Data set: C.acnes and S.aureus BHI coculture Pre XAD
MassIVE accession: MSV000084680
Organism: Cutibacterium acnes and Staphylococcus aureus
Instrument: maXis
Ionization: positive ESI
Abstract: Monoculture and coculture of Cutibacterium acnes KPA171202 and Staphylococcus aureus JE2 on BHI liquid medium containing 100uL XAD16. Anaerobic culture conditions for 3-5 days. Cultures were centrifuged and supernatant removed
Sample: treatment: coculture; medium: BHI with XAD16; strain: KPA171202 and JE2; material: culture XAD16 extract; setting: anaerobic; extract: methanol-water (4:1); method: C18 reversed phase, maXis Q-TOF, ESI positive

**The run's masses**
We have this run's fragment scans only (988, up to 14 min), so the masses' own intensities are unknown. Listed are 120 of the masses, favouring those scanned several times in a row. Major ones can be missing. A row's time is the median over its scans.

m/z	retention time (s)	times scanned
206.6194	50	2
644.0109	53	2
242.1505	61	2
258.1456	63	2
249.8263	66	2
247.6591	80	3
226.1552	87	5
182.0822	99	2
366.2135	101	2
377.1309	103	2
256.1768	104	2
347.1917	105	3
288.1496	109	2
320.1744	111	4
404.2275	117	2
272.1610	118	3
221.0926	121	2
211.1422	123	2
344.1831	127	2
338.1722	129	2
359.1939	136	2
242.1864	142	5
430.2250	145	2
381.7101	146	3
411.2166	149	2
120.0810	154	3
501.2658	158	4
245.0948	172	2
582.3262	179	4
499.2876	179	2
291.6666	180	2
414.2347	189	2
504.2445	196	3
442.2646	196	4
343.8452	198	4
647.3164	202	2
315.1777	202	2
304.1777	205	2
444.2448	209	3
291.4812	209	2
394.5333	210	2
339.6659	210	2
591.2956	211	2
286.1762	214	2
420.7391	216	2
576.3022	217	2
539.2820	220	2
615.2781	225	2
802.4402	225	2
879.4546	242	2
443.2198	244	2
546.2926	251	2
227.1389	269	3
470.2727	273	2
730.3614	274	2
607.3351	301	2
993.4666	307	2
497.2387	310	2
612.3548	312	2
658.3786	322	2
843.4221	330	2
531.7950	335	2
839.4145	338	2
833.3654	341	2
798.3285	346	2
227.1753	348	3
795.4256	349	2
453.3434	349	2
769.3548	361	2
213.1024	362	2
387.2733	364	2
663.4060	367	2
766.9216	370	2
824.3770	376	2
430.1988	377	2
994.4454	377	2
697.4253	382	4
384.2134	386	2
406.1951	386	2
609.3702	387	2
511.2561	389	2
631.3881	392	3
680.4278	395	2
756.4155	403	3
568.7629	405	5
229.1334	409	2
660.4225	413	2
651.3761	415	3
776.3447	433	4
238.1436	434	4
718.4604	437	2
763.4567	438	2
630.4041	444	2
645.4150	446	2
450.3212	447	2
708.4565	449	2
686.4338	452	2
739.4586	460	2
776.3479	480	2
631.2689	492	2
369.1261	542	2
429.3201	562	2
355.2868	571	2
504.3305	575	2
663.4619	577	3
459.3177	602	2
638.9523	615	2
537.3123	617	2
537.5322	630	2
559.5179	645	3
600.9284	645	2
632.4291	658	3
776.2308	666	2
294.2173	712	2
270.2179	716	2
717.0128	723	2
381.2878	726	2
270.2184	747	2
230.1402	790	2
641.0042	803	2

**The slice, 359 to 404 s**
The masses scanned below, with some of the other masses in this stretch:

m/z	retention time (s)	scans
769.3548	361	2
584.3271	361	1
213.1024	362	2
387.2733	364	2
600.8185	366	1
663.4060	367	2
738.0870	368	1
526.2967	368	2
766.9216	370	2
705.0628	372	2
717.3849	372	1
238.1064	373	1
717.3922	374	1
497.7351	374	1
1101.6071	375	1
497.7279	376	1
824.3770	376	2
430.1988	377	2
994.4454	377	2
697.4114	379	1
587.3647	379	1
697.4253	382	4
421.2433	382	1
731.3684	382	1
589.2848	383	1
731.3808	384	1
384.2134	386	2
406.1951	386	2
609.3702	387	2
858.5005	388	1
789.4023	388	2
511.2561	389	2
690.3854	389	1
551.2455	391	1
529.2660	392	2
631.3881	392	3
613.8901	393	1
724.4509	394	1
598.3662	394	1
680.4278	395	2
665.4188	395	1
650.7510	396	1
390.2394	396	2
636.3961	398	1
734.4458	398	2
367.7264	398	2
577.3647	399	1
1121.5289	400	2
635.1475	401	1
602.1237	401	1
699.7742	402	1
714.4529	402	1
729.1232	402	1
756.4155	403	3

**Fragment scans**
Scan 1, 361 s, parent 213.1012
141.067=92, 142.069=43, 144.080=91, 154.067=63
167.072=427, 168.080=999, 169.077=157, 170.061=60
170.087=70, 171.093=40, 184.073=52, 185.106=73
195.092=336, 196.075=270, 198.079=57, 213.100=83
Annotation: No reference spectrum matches. No formula scored well. Losses from the precursor: NH3 to 196.075, H2O to 195.092, CH3NO to 168.080.

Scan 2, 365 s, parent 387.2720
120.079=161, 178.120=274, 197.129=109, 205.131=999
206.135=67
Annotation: The ion is C20H36N4NaO2+.
Peak assignments:
  120.079 = C6H11NNa+
  178.120 = C9H17NNaO+
  197.129 = C10H17N2O2+
  205.131 = C10H18N2NaO+

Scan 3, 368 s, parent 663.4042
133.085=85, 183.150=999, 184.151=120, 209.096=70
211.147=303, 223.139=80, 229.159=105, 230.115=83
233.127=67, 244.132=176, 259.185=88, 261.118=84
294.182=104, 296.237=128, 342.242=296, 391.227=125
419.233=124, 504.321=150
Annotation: Ion C33H55N6O8+, likely [M+H]+ of C33H54N6O8; structure open.
Peak assignments:
  183.150 = C10H19N2O+
  209.096 = C15H13O+
  229.159 = C16H21O+
  244.132 = C13H16N4O+•
  294.182 = C15H24N3O3+
  296.237 = C21H30N+
  342.242 = C22H32NO2+
  504.321 = C31H42N3O3+

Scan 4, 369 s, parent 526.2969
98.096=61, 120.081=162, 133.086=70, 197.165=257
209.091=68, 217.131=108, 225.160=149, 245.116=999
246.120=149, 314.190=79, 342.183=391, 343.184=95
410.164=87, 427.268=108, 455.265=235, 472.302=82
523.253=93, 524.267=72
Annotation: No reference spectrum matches. No formula scored well. Low-mass fragments fit 133.086 C6H13O3+, 120.081 C8H10N+, 98.096 C6H12N+.

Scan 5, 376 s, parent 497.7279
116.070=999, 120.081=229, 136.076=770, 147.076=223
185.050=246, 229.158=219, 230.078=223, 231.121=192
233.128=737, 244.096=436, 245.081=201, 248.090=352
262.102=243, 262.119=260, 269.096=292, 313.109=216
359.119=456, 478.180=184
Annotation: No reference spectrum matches. No formula scored well. Low-mass fragments fit 147.076 C5H11N2O3+, 136.076 C8H10NO+, 120.081 C8H10N+, 116.070 C5H10NO2+.

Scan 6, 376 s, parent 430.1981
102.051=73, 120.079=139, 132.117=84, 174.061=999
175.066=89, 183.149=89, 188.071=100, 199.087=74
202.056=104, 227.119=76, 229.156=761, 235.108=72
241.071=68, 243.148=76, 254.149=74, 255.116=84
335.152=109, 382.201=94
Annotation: Tentative composition C19H32N3O6S+. This scan alone may not settle the call.

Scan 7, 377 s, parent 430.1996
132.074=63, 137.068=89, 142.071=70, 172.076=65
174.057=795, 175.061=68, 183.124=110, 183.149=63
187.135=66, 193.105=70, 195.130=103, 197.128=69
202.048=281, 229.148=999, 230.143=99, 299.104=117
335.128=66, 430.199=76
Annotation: Tentative composition C19H32N3O6S+. This scan alone may not settle the call.

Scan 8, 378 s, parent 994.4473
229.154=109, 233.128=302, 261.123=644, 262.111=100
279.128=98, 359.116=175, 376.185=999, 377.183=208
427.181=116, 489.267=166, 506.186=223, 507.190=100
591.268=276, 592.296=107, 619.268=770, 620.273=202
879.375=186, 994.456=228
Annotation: Tentative composition C47H64N9O15+.
Peak assignments:
  233.128 = C13H17N2O2+
  261.123 = C14H17N2O3+
  879.375 = C43H55N6O14+
  994.456 = precursor

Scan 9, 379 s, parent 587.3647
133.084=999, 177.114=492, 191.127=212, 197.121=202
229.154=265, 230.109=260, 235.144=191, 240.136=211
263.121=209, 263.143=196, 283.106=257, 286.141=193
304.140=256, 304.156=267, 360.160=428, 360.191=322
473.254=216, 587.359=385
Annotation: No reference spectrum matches. No formula scored well.

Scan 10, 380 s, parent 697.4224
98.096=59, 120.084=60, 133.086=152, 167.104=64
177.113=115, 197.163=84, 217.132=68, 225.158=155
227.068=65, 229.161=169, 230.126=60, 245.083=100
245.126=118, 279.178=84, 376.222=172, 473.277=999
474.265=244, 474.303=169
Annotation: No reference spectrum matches. No formula scored well. Low-mass fragments fit 133.086 C6H13O3+, 98.096 C6H12N+.

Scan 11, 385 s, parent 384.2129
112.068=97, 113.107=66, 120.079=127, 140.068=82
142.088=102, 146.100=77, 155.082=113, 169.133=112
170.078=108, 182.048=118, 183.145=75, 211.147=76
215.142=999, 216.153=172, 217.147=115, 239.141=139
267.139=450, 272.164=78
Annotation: Tentative composition C18H30N3O6+.
Peak assignments:
  113.107 = C6H13N2+
  155.082 = C7H11N2O2+
  169.133 = C9H17N2O+
  170.078 = C3H12N3O5+
  182.048 = C11H6N2O+•
  211.147 = C16H19+
  215.142 = C15H19O+
  239.141 = C15H17N3+•
  272.164 = C17H22NO2+

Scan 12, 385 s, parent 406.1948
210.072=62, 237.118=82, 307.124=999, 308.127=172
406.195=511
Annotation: Ion C18H29N3NaO6+, likely [M+Na]+ of C18H29N3O6; structure open.

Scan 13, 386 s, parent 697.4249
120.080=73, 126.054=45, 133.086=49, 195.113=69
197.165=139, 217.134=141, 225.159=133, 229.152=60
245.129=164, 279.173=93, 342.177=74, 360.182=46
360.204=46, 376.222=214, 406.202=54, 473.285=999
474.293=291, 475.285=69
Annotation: Ion C37H57N6O7+, likely [M+H]+ of C37H56N6O7; structure open. This scan alone may not settle the call.
Peak assignments:
  195.113 = C10H15N2O2+
  197.165 = C11H21N2O+
  217.134 = C13H17N2O+
  225.159 = C12H21N2O2+
  245.129 = C14H17N2O2+
  342.177 = C14H24N5O5+
  360.204 = C18H26N5O3+
  376.222 = C20H30N3O4+
  406.202 = C25H28NO4+
  474.293 = C21H40N5O7+
  475.285 = C31H39O4+

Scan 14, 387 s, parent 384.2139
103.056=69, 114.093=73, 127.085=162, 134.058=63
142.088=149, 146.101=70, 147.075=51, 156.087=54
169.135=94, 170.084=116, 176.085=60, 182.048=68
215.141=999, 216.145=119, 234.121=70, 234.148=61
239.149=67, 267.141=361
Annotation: Appears at about the same time as scan 12, and together they fit one molecule, C18H29N3O6, as [M+Na]+ there and [M+H]+ here. That would make the ion C18H30N3O6+.
Peak assignments:
  170.084 = C11H10N2+•
  215.141 = C13H17N3+•
  234.148 = C14H20NO2+
  239.149 = C10H23O6+

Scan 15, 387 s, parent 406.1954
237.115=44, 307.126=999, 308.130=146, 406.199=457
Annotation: Ion C18H29N3NaO6+, likely [M+Na]+ of C18H29N3O6; structure open.
Peak assignments:
  307.126 = C13H20N2NaO5+ (C5H9NO lost)
  406.199 = precursor

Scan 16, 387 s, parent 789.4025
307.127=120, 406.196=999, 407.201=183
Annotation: Elutes with scan 12, and the two masses fit one molecule, C18H29N3O6, as [M+Na]+ there and [2M+Na]+ here. The ion is then C36H58N6NaO12+.

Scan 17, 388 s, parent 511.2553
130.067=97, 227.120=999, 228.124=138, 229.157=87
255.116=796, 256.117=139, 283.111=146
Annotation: Ion C27H35N4O6+, likely [M+H]+ of C27H34N4O6; structure open. Much of the strong signal is not assigned to this ion.

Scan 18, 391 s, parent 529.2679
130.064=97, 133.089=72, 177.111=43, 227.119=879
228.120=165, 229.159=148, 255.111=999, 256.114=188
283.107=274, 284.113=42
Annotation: Tentative composition C27H37N4O7+. This ion alone may not settle the call.
Peak assignments:
  130.064 = C9H8N+
  227.119 = C14H15N2O+
  229.159 = C16H21O+
  255.111 = C15H15N2O2+
  283.107 = C16H15N2O3+

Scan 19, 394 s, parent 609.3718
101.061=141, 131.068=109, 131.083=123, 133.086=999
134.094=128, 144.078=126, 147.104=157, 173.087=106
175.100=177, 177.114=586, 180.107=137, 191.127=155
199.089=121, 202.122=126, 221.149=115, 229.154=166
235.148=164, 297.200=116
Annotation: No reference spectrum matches. No formula scored well. Low-mass fragments fit 133.086 C6H13O3+.

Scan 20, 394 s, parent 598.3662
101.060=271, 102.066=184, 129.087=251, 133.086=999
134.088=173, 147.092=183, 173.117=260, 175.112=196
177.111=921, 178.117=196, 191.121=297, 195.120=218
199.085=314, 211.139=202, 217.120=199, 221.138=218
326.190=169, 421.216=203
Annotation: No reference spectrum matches. No formula scored well. Low-mass fragments fit 173.117 C9H17O3+, 133.086 C6H13O3+, 101.060 C5H9O2+.

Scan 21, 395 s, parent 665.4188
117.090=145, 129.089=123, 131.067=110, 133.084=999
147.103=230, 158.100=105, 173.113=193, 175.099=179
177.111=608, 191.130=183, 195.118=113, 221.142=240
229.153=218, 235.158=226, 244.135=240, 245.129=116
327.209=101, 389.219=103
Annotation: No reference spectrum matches. No formula scored well.

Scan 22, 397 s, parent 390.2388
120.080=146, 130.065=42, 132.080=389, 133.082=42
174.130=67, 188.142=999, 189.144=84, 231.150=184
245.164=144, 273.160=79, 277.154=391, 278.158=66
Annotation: Tentative composition C21H32N3O4+.
Peak assignments:
  120.080 = C8H10N+
  130.065 = C9H8N+
  132.080 = C9H10N+
  231.150 = C14H19N2O+
  245.164 = C15H21N2O+
  273.160 = C16H21N2O2+
  277.154 = C15H21N2O3+

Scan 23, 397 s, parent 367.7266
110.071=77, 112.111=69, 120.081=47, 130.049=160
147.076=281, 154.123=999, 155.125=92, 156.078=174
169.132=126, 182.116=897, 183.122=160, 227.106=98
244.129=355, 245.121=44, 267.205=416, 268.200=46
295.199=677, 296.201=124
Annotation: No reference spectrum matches. No formula scored well. Low-mass fragments fit 147.076 C5H11N2O3+, 130.049 C5H8NO3+, 110.071 C5H8N3+.

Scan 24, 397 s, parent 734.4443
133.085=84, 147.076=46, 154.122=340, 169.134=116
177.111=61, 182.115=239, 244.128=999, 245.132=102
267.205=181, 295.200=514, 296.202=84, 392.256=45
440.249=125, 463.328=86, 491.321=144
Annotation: Ion C36H60N7O9+, likely [M+H]+ of C36H59N7O9; structure open.
Peak assignments:
  147.076 = C5H11N2O3+
  169.134 = C9H17N2O+

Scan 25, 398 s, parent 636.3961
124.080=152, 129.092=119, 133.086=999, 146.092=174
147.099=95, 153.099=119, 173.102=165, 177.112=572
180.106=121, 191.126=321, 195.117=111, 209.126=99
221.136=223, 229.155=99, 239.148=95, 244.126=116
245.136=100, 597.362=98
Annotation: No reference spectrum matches. No formula scored well. Low-mass fragments fit 173.102 C6H13N4O2+, 146.092 C5H12N3O2+, 133.086 C6H13O3+.

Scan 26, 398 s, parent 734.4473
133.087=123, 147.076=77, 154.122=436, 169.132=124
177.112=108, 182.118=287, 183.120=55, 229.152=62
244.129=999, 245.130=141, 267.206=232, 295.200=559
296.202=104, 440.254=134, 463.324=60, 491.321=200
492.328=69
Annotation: Ion C36H60N7O9+, likely [M+H]+ of C36H59N7O9; structure open.
Peak assignments:
  147.076 = C5H11N2O3+
  154.122 = C9H16NO+
  182.118 = C10H16NO2+
  244.129 = C10H18N3O4+
  440.254 = C25H34N3O4+

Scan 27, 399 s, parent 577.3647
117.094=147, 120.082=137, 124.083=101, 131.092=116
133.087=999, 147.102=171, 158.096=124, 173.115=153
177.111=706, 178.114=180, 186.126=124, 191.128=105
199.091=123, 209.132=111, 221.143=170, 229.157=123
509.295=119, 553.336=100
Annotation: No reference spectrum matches. No formula scored well. Low-mass fragments fit 158.096 C11H12N+, 147.102 C7H15O3+.

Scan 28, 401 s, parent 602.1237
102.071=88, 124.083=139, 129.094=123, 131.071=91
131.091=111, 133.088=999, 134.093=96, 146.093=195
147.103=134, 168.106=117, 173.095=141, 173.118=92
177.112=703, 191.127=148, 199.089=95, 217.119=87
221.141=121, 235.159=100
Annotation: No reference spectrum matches. No formula scored well. Low-mass fragments fit 173.118 C9H17O3+.

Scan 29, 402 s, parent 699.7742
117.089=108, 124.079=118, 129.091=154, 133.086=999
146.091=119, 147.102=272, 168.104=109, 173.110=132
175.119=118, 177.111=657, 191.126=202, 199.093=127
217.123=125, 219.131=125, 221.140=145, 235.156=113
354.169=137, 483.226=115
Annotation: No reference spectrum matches. No formula scored well. Low-mass fragments fit 129.091 C7H13O2+.

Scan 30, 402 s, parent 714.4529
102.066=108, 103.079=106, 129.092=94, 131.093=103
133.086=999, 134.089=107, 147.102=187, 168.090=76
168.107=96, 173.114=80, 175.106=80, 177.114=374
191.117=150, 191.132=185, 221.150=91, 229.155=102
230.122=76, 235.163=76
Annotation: Tentative composition C37H60N7O7+. This ion alone may not settle the call.
Peak assignments:
  102.066 = C3H8N3O+
  131.093 = C4H11N4O+
  147.102 = C7H15O3+
  191.117 = C9H13N5+•
  221.150 = C9H21N2O4+
  229.155 = C11H21N2O3+

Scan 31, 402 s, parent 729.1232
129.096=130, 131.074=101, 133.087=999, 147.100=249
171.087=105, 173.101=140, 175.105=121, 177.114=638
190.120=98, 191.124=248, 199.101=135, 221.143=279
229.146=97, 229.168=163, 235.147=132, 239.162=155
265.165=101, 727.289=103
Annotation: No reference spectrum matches. No formula scored well. Low-mass fragments fit 171.087 C6H11N4O2+.

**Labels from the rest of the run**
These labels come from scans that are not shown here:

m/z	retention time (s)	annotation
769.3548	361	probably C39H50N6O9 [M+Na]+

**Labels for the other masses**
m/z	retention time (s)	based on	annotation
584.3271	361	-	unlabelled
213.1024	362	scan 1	unlabelled
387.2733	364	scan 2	C20H36N4NaO2+
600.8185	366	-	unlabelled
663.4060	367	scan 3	probably C33H54N6O8 [M+H]+
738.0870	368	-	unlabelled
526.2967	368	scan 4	unlabelled
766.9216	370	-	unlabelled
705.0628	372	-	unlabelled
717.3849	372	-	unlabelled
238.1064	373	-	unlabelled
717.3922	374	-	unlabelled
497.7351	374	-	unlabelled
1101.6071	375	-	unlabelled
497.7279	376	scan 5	unlabelled
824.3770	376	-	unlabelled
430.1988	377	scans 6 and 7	tentatively C19H32N3O6S+
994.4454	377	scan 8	tentatively C47H64N9O15+
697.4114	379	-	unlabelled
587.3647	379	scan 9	unlabelled
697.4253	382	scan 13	probably C37H56N6O7 [M+H]+
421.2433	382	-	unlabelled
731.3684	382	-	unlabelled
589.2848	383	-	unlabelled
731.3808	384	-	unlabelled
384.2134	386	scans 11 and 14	probably C18H29N3O6 [M+H]+
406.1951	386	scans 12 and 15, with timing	probably [M+Na]+ of the molecule that gives 384.2134 (C18H29N3O6)
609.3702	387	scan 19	unlabelled
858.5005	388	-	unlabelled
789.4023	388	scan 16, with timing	probably [2M+Na]+ of the molecule that gives 384.2134 (C18H29N3O6)
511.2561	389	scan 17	probably C27H34N4O6 [M+H]+ (the spectrum may be mixed)
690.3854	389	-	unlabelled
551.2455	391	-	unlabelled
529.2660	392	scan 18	tentatively C27H37N4O7+
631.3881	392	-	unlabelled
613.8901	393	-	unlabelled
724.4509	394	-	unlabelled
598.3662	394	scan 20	unlabelled
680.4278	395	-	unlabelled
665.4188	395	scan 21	unlabelled
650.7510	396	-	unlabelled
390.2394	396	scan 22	tentatively C21H32N3O4+
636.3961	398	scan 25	unlabelled
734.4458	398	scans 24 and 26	probably C36H59N7O9 [M+H]+
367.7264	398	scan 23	unlabelled
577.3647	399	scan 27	unlabelled
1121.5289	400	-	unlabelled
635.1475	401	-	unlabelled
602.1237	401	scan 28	unlabelled
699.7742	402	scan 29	unlabelled
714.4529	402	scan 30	tentatively C37H60N7O7+
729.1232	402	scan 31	unlabelled
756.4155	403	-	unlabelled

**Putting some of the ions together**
- At 386 s, 3 masses probably come from one molecule, C18H29N3O6: 384.2134 [M+H]+, 406.1951 [M+Na]+ and 789.4023 [2M+Na]+.